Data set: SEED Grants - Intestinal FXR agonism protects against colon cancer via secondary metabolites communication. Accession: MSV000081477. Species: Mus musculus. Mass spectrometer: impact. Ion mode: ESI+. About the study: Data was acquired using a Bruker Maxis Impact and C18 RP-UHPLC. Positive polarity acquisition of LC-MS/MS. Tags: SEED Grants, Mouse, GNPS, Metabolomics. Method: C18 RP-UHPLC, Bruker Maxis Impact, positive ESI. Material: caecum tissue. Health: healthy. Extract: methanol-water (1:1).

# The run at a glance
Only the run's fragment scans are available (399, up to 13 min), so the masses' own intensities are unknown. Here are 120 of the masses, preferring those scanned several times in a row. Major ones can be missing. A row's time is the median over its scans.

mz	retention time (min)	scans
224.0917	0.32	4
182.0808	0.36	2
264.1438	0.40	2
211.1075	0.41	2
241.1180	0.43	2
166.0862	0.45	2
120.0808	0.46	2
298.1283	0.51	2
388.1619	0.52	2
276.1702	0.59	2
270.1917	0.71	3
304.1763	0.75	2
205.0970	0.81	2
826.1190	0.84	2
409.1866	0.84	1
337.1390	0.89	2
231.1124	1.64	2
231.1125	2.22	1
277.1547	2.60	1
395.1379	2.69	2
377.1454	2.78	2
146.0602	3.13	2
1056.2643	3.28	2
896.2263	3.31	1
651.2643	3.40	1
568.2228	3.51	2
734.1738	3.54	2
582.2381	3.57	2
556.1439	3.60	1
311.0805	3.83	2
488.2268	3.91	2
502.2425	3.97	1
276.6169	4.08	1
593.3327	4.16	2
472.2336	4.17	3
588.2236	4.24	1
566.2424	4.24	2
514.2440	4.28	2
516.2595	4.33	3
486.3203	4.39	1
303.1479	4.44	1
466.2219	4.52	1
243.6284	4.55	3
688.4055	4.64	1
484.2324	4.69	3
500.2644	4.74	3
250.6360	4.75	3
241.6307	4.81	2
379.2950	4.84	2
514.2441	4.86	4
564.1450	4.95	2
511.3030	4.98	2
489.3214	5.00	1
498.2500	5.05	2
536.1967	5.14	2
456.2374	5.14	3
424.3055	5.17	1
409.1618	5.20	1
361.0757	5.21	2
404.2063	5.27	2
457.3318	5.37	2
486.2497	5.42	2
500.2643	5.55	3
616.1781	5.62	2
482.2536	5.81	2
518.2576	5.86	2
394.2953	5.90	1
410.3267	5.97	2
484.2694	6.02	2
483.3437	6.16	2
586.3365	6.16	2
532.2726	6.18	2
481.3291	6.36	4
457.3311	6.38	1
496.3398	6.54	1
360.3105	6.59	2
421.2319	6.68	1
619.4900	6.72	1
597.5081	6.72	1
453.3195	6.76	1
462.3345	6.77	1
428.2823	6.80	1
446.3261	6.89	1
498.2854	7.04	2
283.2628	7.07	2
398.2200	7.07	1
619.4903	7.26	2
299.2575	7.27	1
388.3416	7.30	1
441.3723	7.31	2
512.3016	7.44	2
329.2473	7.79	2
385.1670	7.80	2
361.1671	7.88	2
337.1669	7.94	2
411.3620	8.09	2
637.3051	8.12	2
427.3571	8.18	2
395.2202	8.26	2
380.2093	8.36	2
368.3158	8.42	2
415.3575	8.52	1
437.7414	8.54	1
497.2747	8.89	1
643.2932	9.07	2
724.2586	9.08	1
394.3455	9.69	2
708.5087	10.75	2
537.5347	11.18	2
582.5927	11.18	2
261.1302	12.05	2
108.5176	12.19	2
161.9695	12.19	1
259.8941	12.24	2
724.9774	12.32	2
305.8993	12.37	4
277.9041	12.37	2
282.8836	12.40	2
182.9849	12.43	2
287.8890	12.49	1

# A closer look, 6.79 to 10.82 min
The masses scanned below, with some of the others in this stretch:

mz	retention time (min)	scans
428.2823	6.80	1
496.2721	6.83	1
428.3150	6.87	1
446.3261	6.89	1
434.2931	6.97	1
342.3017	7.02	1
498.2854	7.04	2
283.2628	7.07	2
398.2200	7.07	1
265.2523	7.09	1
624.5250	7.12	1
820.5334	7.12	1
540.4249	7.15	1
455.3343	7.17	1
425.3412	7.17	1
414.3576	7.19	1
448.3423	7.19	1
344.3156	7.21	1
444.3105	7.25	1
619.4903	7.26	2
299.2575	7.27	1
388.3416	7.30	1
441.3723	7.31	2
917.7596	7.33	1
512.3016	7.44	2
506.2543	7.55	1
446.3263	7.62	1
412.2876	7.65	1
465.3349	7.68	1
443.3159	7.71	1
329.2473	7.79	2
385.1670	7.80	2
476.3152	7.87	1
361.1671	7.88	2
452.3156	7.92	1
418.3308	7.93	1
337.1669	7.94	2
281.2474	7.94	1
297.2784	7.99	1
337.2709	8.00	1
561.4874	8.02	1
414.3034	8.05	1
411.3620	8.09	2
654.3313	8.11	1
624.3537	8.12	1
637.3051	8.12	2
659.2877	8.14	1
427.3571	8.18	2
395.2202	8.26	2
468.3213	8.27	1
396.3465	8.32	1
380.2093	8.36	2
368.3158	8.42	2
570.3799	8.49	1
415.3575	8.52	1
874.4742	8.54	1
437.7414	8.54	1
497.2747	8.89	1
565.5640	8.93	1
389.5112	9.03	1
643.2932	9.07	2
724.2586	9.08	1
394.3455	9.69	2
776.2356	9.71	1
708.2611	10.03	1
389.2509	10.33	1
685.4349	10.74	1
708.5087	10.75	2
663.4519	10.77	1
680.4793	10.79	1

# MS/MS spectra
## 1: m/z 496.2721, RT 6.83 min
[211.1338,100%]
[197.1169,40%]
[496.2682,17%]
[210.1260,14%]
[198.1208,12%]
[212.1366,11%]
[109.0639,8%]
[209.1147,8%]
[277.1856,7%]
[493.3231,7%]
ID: Level 4: C24H35F2N5O4 | [M+H]+.
Fragment ions:
  109.0639 C7H9O+
  197.1169 C11H17O3+
  211.1338 C9H20FO4+
  496.2682 C24H36F2N5O4+ precursor

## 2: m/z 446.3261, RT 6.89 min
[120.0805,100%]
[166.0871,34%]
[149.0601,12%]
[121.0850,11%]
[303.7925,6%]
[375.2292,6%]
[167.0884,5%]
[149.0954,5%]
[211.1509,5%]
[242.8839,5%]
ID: The ion is C27H44NO4+. (p = 0.99). Likely class: Carboxylic acids and derivatives.
Fragment ions:
  120.0805 C8H10N+
  149.0601 C9H9O2+
  149.0954 C10H13O+

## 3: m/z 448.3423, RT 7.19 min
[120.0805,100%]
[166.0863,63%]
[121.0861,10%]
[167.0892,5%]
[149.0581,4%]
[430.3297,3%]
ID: The ion is C27H46NO4+. (p = 1.00). Likely class: Carboxylic acids and derivatives.
Fragment ions:
  120.0805 C8H10N+
  166.0863 C9H12NO2+

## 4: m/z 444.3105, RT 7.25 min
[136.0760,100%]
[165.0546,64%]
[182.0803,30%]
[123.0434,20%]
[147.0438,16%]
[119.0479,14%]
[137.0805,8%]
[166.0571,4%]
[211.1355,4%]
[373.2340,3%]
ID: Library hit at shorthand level: FA 18:2 amide of tyrosine | C27H41NO4 | [M+H]+. (N-acyl amide).
Fragment ions:
  123.0434 C7H7O2+
  136.0760 C8H10NO+
  147.0438 C9H7O2+
  165.0546 C9H9O3+
  182.0803 C9H12NO3+

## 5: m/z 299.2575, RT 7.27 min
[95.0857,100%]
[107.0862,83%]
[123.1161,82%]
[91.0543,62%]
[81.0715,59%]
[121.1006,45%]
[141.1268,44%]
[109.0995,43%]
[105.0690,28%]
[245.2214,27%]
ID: Tentatively 10-Oxooctadecanoic acid, CCCCCCCCC(=O)CCCCCCCCC(=O)O (C18H34O3, [M+H]+). (p = 0.62). Likely class: Fatty Acyls.
Fragment ions:
  91.0543 C7H7+
  95.0857 C7H11+
  105.0690 C8H9+
  107.0862 C8H11+
  121.1006 C9H13+
  123.1161 C9H15+
  141.1268 C9H17O+
Possible structures for C18H34O3 [M+H]+ (probability):
  10-Oxooctadecanoic acid, CCCCCCCCC(=O)CCCCCCCCC(=O)O: 0.62
  other: 0.38

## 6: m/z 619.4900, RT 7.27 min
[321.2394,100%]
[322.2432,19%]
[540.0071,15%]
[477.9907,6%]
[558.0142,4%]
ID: Elutes with scan 5, and together they fit one molecule, C18H34O3, as [M+H]+ there and [2M+Na]+ here. The ion is then C36H68NaO6+.
Fragment ions:
  321.2394 C18H34NaO3+

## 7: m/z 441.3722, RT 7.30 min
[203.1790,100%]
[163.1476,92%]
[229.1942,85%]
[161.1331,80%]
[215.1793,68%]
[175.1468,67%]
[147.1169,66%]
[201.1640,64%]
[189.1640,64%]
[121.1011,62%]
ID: The ion is C30H49O2+. (p = 1.00). Likely class: Prenol lipids.
Fragment ions:
  121.1011 C9H13+
  147.1169 C11H15+
  161.1331 C12H17+
  163.1476 C12H19+
  189.1640 C14H21+
  201.1640 C15H21+
  203.1790 C15H23+
  215.1793 C16H23+
  229.1942 C17H25+

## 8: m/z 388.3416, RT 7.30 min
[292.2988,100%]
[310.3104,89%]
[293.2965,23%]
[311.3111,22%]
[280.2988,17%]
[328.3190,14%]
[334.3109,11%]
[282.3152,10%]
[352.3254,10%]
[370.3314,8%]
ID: The ion is C22H46NO4+. A better scan would help confirm this. (p = 0.92).
Fragment ions:
  280.2988 C19H38N+
  282.3152 C19H40N+
  292.2988 C20H38N+
  310.3104 C20H40NO+ (loss of C2H6O3)
  334.3109 C22H40NO+ (loss of 3 H2O)
  370.3314 C22H44NO3+ (loss of H2O)

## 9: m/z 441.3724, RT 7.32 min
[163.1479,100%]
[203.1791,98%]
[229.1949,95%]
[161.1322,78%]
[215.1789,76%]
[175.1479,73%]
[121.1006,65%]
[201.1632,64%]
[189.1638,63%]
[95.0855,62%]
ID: Soyaspongenol C, C30H48O2, [M+H]+, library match (level 2). SMILES CC1(C)C=CC2(C)CCC3(C)C(=CCC4C5(C)CCC(O)C(C)(CO)C5CCC43C)C2C1. (Lipids and lipid-like molecules > Prenol lipids).
Fragment ions:
  95.0855 C7H11+
  121.1006 C9H13+
  161.1322 C12H17+
  163.1479 C12H19+
  175.1479 C13H19+
  189.1638 C14H21+
  201.1632 C15H21+
  203.1791 C15H23+
  215.1789 C16H23+
  229.1949 C17H25+

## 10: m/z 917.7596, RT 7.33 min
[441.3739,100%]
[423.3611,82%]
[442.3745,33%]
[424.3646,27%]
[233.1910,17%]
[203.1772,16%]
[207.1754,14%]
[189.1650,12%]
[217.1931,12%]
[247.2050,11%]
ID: The ion is C60H101O6+.

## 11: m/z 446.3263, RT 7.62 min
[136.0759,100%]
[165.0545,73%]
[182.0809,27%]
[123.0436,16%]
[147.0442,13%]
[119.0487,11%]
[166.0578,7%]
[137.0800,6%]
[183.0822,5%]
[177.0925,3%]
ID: The ion is C27H44NO4+. (p = 1.00). Likely class: Carboxylic acids and derivatives.
Fragment ions:
  119.0487 C8H7O+
  123.0436 C7H7O2+
  136.0759 C8H10NO+
  147.0442 C9H7O2+
  165.0545 C9H9O3+
  182.0809 C9H12NO3+

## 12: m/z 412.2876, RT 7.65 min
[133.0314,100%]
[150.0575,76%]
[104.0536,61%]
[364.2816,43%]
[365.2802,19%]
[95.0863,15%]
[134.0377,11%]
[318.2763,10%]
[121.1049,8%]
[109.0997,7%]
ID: Probably FA 18:2 amide of methionine, C23H41NO3S, as [M+H]+. A better scan would help confirm this. (p = 0.71).
Fragment ions:
  95.0863 C7H11+
  104.0536 C4H10NS+
  133.0314 C5H9O2S+
  150.0575 C5H12NO2S+

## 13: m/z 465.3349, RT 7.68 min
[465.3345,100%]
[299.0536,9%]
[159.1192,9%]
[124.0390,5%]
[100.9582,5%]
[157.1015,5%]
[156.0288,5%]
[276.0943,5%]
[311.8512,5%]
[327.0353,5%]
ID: Ion formula probably C29H46NaO3+. A better scan would help confirm this.

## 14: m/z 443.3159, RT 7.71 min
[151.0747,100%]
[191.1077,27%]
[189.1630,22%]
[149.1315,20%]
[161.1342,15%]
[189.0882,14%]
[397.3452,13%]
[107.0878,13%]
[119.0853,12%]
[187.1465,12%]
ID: Ion formula probably C28H43O4+. (p = 0.54).
Fragment ions:
  119.0853 C9H11+
  149.1315 C11H17+
  151.0747 C9H11O2+
  189.1630 C14H21+
Possible structures for C28H42O4 [M+H]+ (probability):
  atomaric acid, COc1cc(C)c(O)c(CC2(C)C(C)CCC3(C)C(CCC(=O)O)C(=C(C)C)CCC23)c1: 0.21
  other: 0.79

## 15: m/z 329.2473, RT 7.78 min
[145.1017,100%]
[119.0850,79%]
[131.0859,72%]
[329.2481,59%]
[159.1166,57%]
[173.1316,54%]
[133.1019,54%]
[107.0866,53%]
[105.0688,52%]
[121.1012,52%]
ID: The ion is C22H33O2+. (p = 1.00).
Fragment ions:
  105.0688 C8H9+
  119.0850 C9H11+
  121.1012 C9H13+
  131.0859 C10H11+
  133.1019 C10H13+
  145.1017 C11H13+
  159.1166 C12H15+
  173.1316 C13H17+
  329.2481 C22H33O2+ precursor

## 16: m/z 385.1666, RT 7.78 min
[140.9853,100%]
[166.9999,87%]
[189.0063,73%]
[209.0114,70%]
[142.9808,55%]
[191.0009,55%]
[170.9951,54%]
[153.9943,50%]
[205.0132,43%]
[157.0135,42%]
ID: Reads as metal adduct ion. (p = 0.65)

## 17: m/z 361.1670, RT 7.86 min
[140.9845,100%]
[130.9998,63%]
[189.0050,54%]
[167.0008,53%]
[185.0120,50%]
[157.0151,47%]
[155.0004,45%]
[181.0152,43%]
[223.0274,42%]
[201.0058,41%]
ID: Reads as metal adduct ion. (p = 0.82)

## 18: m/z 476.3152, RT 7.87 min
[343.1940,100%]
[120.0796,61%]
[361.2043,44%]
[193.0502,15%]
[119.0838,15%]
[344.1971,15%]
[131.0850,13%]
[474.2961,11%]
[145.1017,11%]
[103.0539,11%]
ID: Ion formula probably C31H42NO3+.

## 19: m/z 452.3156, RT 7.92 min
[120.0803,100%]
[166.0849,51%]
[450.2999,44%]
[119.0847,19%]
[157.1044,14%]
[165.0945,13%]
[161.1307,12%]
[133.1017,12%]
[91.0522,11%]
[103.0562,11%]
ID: A weak lead: FA 20:4 amide of phenylalanine, C29H41NO3, [M+H]+.

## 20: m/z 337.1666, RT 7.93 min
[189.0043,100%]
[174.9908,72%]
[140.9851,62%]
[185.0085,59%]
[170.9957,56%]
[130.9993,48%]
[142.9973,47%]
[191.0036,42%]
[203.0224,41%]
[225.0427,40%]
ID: Reads as metal adduct ion. (p = 0.71)

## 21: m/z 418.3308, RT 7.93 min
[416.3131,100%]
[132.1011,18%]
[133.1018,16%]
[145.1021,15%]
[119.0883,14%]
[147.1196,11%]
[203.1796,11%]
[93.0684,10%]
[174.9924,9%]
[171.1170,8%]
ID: Ion formula probably C26H44NO3+.

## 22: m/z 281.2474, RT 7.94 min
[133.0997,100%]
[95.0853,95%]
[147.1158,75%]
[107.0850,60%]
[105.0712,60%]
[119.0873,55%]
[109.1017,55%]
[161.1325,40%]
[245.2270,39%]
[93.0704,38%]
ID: The ion is C18H33O2+. A better scan would help confirm this.

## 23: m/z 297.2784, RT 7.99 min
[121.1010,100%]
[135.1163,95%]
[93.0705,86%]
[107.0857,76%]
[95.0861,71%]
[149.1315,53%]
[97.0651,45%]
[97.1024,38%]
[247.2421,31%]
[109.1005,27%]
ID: C19H37O2+; most likely C19H36O2 as [M+H]+. No structure assigned. (p = 0.82). Likely class: Fatty Acyls.
Fragment ions:
  93.0705 C7H9+
  95.0861 C7H11+
  97.0651 C6H9O+
  107.0857 C8H11+
  109.1005 C8H13+
  121.1010 C9H13+
  135.1163 C10H15+
  149.1315 C11H17+
  247.2421 C18H31+

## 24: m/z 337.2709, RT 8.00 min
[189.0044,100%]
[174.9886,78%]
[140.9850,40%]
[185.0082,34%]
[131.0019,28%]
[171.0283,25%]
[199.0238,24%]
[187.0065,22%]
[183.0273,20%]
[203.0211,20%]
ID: The ion is C19H38NaO3+. This ion alone may not settle the call. Much of the strong signal is not assigned to this ion.

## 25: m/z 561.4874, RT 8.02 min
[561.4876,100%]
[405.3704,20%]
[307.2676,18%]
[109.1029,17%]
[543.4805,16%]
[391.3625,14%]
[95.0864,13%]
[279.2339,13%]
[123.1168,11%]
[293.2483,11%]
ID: Ion formula probably C36H65O4+. A better scan would help confirm this.

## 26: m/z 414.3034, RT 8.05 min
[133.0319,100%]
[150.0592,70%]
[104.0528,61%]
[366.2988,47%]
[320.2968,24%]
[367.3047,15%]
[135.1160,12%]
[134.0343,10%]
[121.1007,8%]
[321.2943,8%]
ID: Probably FA 18:1 amide of methionine, C23H43NO3S, as [M+H]+. A better scan would help confirm this. (p = 0.71).
Fragment ions:
  104.0528 C4H10NS+
  121.1007 C9H13+
  133.0319 C5H9O2S+
  135.1160 C10H15+
  366.2988 C22H40NO3+ (loss of CH4S)

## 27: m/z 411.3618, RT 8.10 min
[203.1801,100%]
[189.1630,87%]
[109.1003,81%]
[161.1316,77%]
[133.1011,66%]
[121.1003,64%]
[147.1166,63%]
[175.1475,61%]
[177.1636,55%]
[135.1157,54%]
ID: C29H47O+; most likely C29H46O as [M+H]+. No structure assigned. (p = 0.82).
Fragment ions:
  109.1003 C8H13+
  121.1003 C9H13+
  133.1011 C10H13+
  147.1166 C11H15+
  161.1316 C12H17+
  175.1475 C13H19+
  177.1636 C13H21+
  189.1630 C14H21+
  203.1801 C15H23+
Possible structures for C29H46O [M+H]+ (probability):
  CC1(C)CCC2CCC3(C)C(=CCC4C5(C)CCC(=O)C(C)(C)C5CCC43C)C2C1: 0.29
  CC1CCC2(C)CCC3(C)C(=CCC4C5(C)CCC(=O)C(C)C5CCC43C)C2C1C: 0.03
  other: 0.68

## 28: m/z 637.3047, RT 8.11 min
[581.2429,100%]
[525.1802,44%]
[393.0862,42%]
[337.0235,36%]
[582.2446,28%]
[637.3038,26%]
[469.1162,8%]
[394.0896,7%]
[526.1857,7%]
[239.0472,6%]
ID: Ion formula probably C33H51O8P2+. (p = 0.58).
Fragment ions:
  239.0472 C11H12O4P+
  337.0235 C11H15O8P2+
  393.0862 C15H23O8P2+
  469.1162 C21H27O8P2+
  525.1802 C25H35O8P2+
  581.2429 C29H43O8P2+ (loss of C4H8)
  637.3038 C33H51O8P2+ precursor
Possible structures for C33H50O8P2 [M+H]+ (probability):
  CC(C)(C)c1ccc(OP2(=O)OCC3(CO2)COP(=O)(Oc2ccc(C(C)(C)C)cc2C(C)(C)C)OC3)c(C(C)(C)C)c1: 0.47
  other: 0.53

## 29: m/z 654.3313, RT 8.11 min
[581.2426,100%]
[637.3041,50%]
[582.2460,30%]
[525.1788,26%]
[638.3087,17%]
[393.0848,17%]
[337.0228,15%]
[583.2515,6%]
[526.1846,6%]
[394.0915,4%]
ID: Ion formula probably C33H54NO8P2+. This spectrum alone may not be enough to confirm it. (p = 0.63).
Fragment ions:
  337.0228 C11H15O8P2+
  393.0848 C15H23O8P2+
  525.1788 C25H35O8P2+
  581.2426 C29H43O8P2+ (loss of C4H11N)
  637.3041 C33H51O8P2+ (loss of NH3)
Possible structures for C33H50O8P2 [M+NH4]+ (probability):
  CC(C)(C)c1ccc(OP2(=O)OCC3(CO2)COP(=O)(Oc2ccc(C(C)(C)C)cc2C(C)(C)C)OC3)c(C(C)(C)C)c1: 0.30
  other: 0.70

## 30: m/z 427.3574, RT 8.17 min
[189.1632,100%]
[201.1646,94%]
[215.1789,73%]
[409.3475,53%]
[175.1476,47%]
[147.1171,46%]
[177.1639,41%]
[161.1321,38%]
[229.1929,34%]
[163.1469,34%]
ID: The ion is C29H47O2+. (p = 1.00).
Fragment ions:
  147.1171 C11H15+
  161.1321 C12H17+
  175.1476 C13H19+
  177.1639 C13H21+
  189.1632 C14H21+
  201.1646 C15H21+
  215.1789 C16H23+
  409.3475 C29H45O+ (loss of H2O)

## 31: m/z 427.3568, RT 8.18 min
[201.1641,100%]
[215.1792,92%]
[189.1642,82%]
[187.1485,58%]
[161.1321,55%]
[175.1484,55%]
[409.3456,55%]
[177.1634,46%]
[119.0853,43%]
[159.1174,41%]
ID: The ion is C29H47O2+. (p = 1.00).
Fragment ions:
  119.0853 C9H11+
  159.1174 C12H15+
  161.1321 C12H17+
  175.1484 C13H19+
  177.1634 C13H21+
  187.1485 C14H19+
  189.1642 C14H21+
  201.1641 C15H21+
  215.1792 C16H23+
  409.3456 C29H45O+ (loss of H2O)

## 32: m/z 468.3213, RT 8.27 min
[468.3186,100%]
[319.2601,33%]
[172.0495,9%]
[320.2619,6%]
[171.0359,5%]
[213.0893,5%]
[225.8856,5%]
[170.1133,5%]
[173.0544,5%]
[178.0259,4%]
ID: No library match. Ranked ion formulas (unconfirmed): C24H48NNaO4P+ 0.09.

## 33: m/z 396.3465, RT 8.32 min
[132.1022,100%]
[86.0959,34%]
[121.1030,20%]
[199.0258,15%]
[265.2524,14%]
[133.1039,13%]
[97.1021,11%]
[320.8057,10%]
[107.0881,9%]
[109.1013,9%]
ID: A weak lead: FA 18:1 amide of leucine, C24H45NO3, [M+H]+. (p = 0.61).
Fragment ions:
  86.0959 C5H12N+
  109.1013 C8H13+
  132.1022 C6H14NO2+
  265.2524 C18H33O+

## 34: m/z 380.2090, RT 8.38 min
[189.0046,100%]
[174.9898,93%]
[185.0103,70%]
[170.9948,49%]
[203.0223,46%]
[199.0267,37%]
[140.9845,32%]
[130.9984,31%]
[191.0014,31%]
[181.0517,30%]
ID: Reads as metal adduct ion. (p = 0.60)

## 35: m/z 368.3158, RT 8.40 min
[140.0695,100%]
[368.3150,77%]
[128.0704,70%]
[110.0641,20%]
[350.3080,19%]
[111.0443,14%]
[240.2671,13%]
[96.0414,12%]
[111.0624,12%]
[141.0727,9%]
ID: Ion formula probably C22H42NO3+. A better scan would help confirm this. (p = 0.78).
Fragment ions:
  111.0443 C6H7O2+
  128.0704 C6H10NO2+
  140.0695 C7H10NO2+
  368.3150 C22H42NO3+ precursor
Possible structures for C22H41NO3 [M+H]+ (probability):
  3-O-acetylspectaline, CC(=O)CCCCCCCCCCCCC1CCC(OC(C)=O)C(C)N1: 0.11
  other: 0.89

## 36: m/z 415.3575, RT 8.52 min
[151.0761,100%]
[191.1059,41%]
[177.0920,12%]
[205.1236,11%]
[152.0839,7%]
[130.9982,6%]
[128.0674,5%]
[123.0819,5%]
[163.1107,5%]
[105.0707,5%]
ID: Ion formula probably C28H47O2+. A better scan would help confirm this. (p = 0.76).
Fragment ions:
  105.0707 C8H9+
  151.0761 C9H11O2+
  163.1107 C11H15O+
  191.1059 C12H15O2+
Possible structures for C28H46O2 [M+H]+ (probability):
  CC(C)=CCCC(C)CCCC(C)CCCC1(C)CCc2cc(O)c(C)c(C)c2O1: 0.11
  CC(=CCCC1(C)CCc2cc(O)c(C)c(C)c2O1)CCCC(C)CCCC(C)C: 0.07
  CC(=CCCC(C)CCCC1(C)CCc2cc(O)c(C)c(C)c2O1)CCCC(C)C: 0.06
  CC(C)=CCCC(C)CCCC(C)CCCC1(C)CCc2c(C)c(O)cc(C)c2O1: 0.06
  CC(=CCCC(C)CCCC1(C)CCc2c(C)c(O)cc(C)c2O1)CCCC(C)C: 0.05
  other: 0.65

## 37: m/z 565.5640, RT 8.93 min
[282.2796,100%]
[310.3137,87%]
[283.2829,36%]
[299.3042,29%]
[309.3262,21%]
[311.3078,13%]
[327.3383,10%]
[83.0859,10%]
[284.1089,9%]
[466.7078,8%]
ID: The ion is C36H73N2O2+. A better scan would help confirm this.

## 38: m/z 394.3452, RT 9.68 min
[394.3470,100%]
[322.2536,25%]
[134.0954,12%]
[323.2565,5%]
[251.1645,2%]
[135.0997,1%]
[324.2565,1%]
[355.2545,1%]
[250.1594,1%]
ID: Likely DODPA, CC(C)(C)CC(C)(C)c1ccc(Nc2ccc(C(C)(C)CC(C)(C)C)cc2)cc1 or a close isomer (C28H43N, [M+H]+). (p = 0.73). Likely class: Benzene and substituted derivatives. A better scan would help confirm this.
Fragment ions:
  134.0954 C9H12N+
  322.2536 C23H32N+ (loss of C5H12)
  394.3470 C28H44N+ precursor
Possible structures for C28H43N [M+H]+ (probability):
  DODPA, CC(C)(C)CC(C)(C)c1ccc(Nc2ccc(C(C)(C)CC(C)(C)C)cc2)cc1: 0.43
  CCCCCC(C)(C)c1ccc(Nc2ccc(C(C)(C)CCCCC)cc2)cc1: 0.09
  other: 0.48

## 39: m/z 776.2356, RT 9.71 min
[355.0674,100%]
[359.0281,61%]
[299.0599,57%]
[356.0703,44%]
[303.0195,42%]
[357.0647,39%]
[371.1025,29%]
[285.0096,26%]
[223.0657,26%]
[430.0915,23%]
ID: Reads as siloxane background ion. (p = 0.95)

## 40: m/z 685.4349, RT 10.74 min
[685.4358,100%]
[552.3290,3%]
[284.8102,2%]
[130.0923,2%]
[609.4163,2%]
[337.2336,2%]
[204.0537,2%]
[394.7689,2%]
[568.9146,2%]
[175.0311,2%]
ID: Ion formula probably C42H63NaO4P+. A better scan would help confirm this.

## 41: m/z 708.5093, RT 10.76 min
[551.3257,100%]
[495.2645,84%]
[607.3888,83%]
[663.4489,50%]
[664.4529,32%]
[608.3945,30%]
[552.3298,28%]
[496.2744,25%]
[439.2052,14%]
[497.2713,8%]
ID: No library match. Ranked ion formulas (unconfirmed): C37H76NO7P2+ 0.23.

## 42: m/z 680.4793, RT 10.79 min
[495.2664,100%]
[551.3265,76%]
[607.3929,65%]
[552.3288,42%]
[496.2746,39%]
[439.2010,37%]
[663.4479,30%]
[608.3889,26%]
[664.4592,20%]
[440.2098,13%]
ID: Likely Tris(2,4-di-tert-butylphenyl)phosphate, CC(C)(C)c1ccc(OP(=O)(Oc2ccc(C(C)(C)C)cc2C(C)(C)C)Oc2ccc(C(C)(C)C)cc2C(C)(C)C)c(C(C)(C)C)c1 (C42H63O4P, [M+NH4]+). (p = 0.80). Likely class: Organic phosphoric acids and derivatives.
Fragment ions:
  440.2098 C26H33O4P+•
  495.2664 C30H40O4P+
  496.2746 C30H41O4P+•
  551.3265 C34H48O4P+
  664.4592 C42H65O4P+•
Possible structures for C42H63O4P [M+NH4]+ (probability):
  Tris(2,4-di-tert-butylphenyl)phosphate, CC(C)(C)c1ccc(OP(=O)(Oc2ccc(C(C)(C)C)cc2C(C)(C)C)Oc2ccc(C(C)(C)C)cc2C(C)(C)C)c(C(C)(C)C)c1: 0.80
  other: 0.20

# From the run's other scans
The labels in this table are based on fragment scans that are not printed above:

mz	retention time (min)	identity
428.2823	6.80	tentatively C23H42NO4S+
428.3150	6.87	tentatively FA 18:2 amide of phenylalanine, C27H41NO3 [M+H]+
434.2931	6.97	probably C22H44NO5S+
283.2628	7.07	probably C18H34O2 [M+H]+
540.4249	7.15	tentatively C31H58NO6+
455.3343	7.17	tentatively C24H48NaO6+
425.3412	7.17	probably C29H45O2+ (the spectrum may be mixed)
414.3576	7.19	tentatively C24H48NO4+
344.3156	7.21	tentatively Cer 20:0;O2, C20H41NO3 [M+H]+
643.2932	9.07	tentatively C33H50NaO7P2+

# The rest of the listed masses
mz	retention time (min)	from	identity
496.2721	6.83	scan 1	probably C24H35F2N5O4 [M+H]+
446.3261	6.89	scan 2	C27H44NO4+
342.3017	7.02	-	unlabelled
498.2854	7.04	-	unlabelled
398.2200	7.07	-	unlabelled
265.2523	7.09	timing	probably [M+H-H2O]+ of the molecule that gives 283.2628 (C18H34O2)
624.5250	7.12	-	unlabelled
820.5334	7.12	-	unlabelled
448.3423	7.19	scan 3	C27H46NO4+
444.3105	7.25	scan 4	putatively FA 18:2 amide of tyrosine, C27H41NO4 [M+H]+
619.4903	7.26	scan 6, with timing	probably [2M+Na]+ of the molecule that gives 299.2575 (tentatively 10-Oxooctadecanoic acid)
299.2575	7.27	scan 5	tentatively 10-Oxooctadecanoic acid, C18H34O3 [M+H]+
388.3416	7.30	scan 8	probably C22H46NO4+
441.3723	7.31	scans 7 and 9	putatively Soyaspongenol C, C30H48O2 [M+H]+
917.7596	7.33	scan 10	probably C60H101O6+
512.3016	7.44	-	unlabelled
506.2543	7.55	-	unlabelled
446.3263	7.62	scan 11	C27H44NO4+
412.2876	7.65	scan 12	likely FA 18:2 amide of methionine, C23H41NO3S [M+H]+
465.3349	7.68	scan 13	tentatively C29H46NaO3+
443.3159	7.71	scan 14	tentatively C28H43O4+
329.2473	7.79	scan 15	C22H33O2+
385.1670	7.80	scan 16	probably a metal adduct ion
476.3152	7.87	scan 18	tentatively C31H42NO3+
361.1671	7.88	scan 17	probably a metal adduct ion
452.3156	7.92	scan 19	tentatively FA 20:4 amide of phenylalanine, C29H41NO3 [M+H]+
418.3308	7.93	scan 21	tentatively C26H44NO3+
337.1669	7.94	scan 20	probably a metal adduct ion
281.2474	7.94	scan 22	probably C18H33O2+
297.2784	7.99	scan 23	probably C19H36O2 [M+H]+
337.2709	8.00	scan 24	probably C19H38NaO3+ (the spectrum may be mixed)
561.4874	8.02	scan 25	tentatively C36H65O4+
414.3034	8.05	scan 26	likely FA 18:1 amide of methionine, C23H43NO3S [M+H]+
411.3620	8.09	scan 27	probably C29H46O [M+H]+
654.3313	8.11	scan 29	tentatively C33H54NO8P2+
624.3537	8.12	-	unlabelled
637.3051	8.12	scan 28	tentatively C33H51O8P2+
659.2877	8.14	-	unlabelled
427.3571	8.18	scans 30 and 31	C29H47O2+
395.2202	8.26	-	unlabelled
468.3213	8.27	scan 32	unlabelled
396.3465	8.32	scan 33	tentatively FA 18:1 amide of leucine, C24H45NO3 [M+H]+
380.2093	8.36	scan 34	probably a metal adduct ion
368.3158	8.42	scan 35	tentatively C22H42NO3+
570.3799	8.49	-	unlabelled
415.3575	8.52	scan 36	tentatively C28H47O2+
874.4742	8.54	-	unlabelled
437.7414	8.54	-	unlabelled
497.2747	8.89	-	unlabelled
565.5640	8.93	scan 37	probably C36H73N2O2+
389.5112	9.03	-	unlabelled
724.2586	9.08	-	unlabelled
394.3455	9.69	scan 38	likely DODPA or an isomer, C28H43N [M+H]+, usually a lab contaminant
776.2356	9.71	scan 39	probably a siloxane background ion
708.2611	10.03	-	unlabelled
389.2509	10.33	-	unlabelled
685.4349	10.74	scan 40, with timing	probably [M+Na]+ of the molecule that gives 680.4793 (likely Tris(2,4-di-tert-butylphenyl)phosphate), usually a lab contaminant
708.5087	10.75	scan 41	unlabelled
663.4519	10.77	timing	probably [M+H]+ of the molecule that gives 680.4793 (likely Tris(2,4-di-tert-butylphenyl)phosphate), usually a lab contaminant
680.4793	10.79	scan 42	likely Tris(2,4-di-tert-butylphenyl)phosphate, C42H63O4P [M+NH4]+, usually a lab contaminant

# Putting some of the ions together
- At 7.07 min, 2 masses probably come from one molecule, C18H34O2: 283.2628 [M+H]+ and 265.2523 [M+H-H2O]+.
- At 7.27 min, 2 masses probably come from one molecule, tentatively 10-Oxooctadecanoic acid (C18H34O3): 299.2575 [M+H]+ and 619.4903 [2M+Na]+.
- At 10.79 min, 3 masses probably come from one molecule, likely Tris(2,4-di-tert-butylphenyl)phosphate (C42H63O4P), usually a lab contaminant: 680.4793 [M+NH4]+, 663.4519 [M+H]+ and 685.4349 [M+Na]+.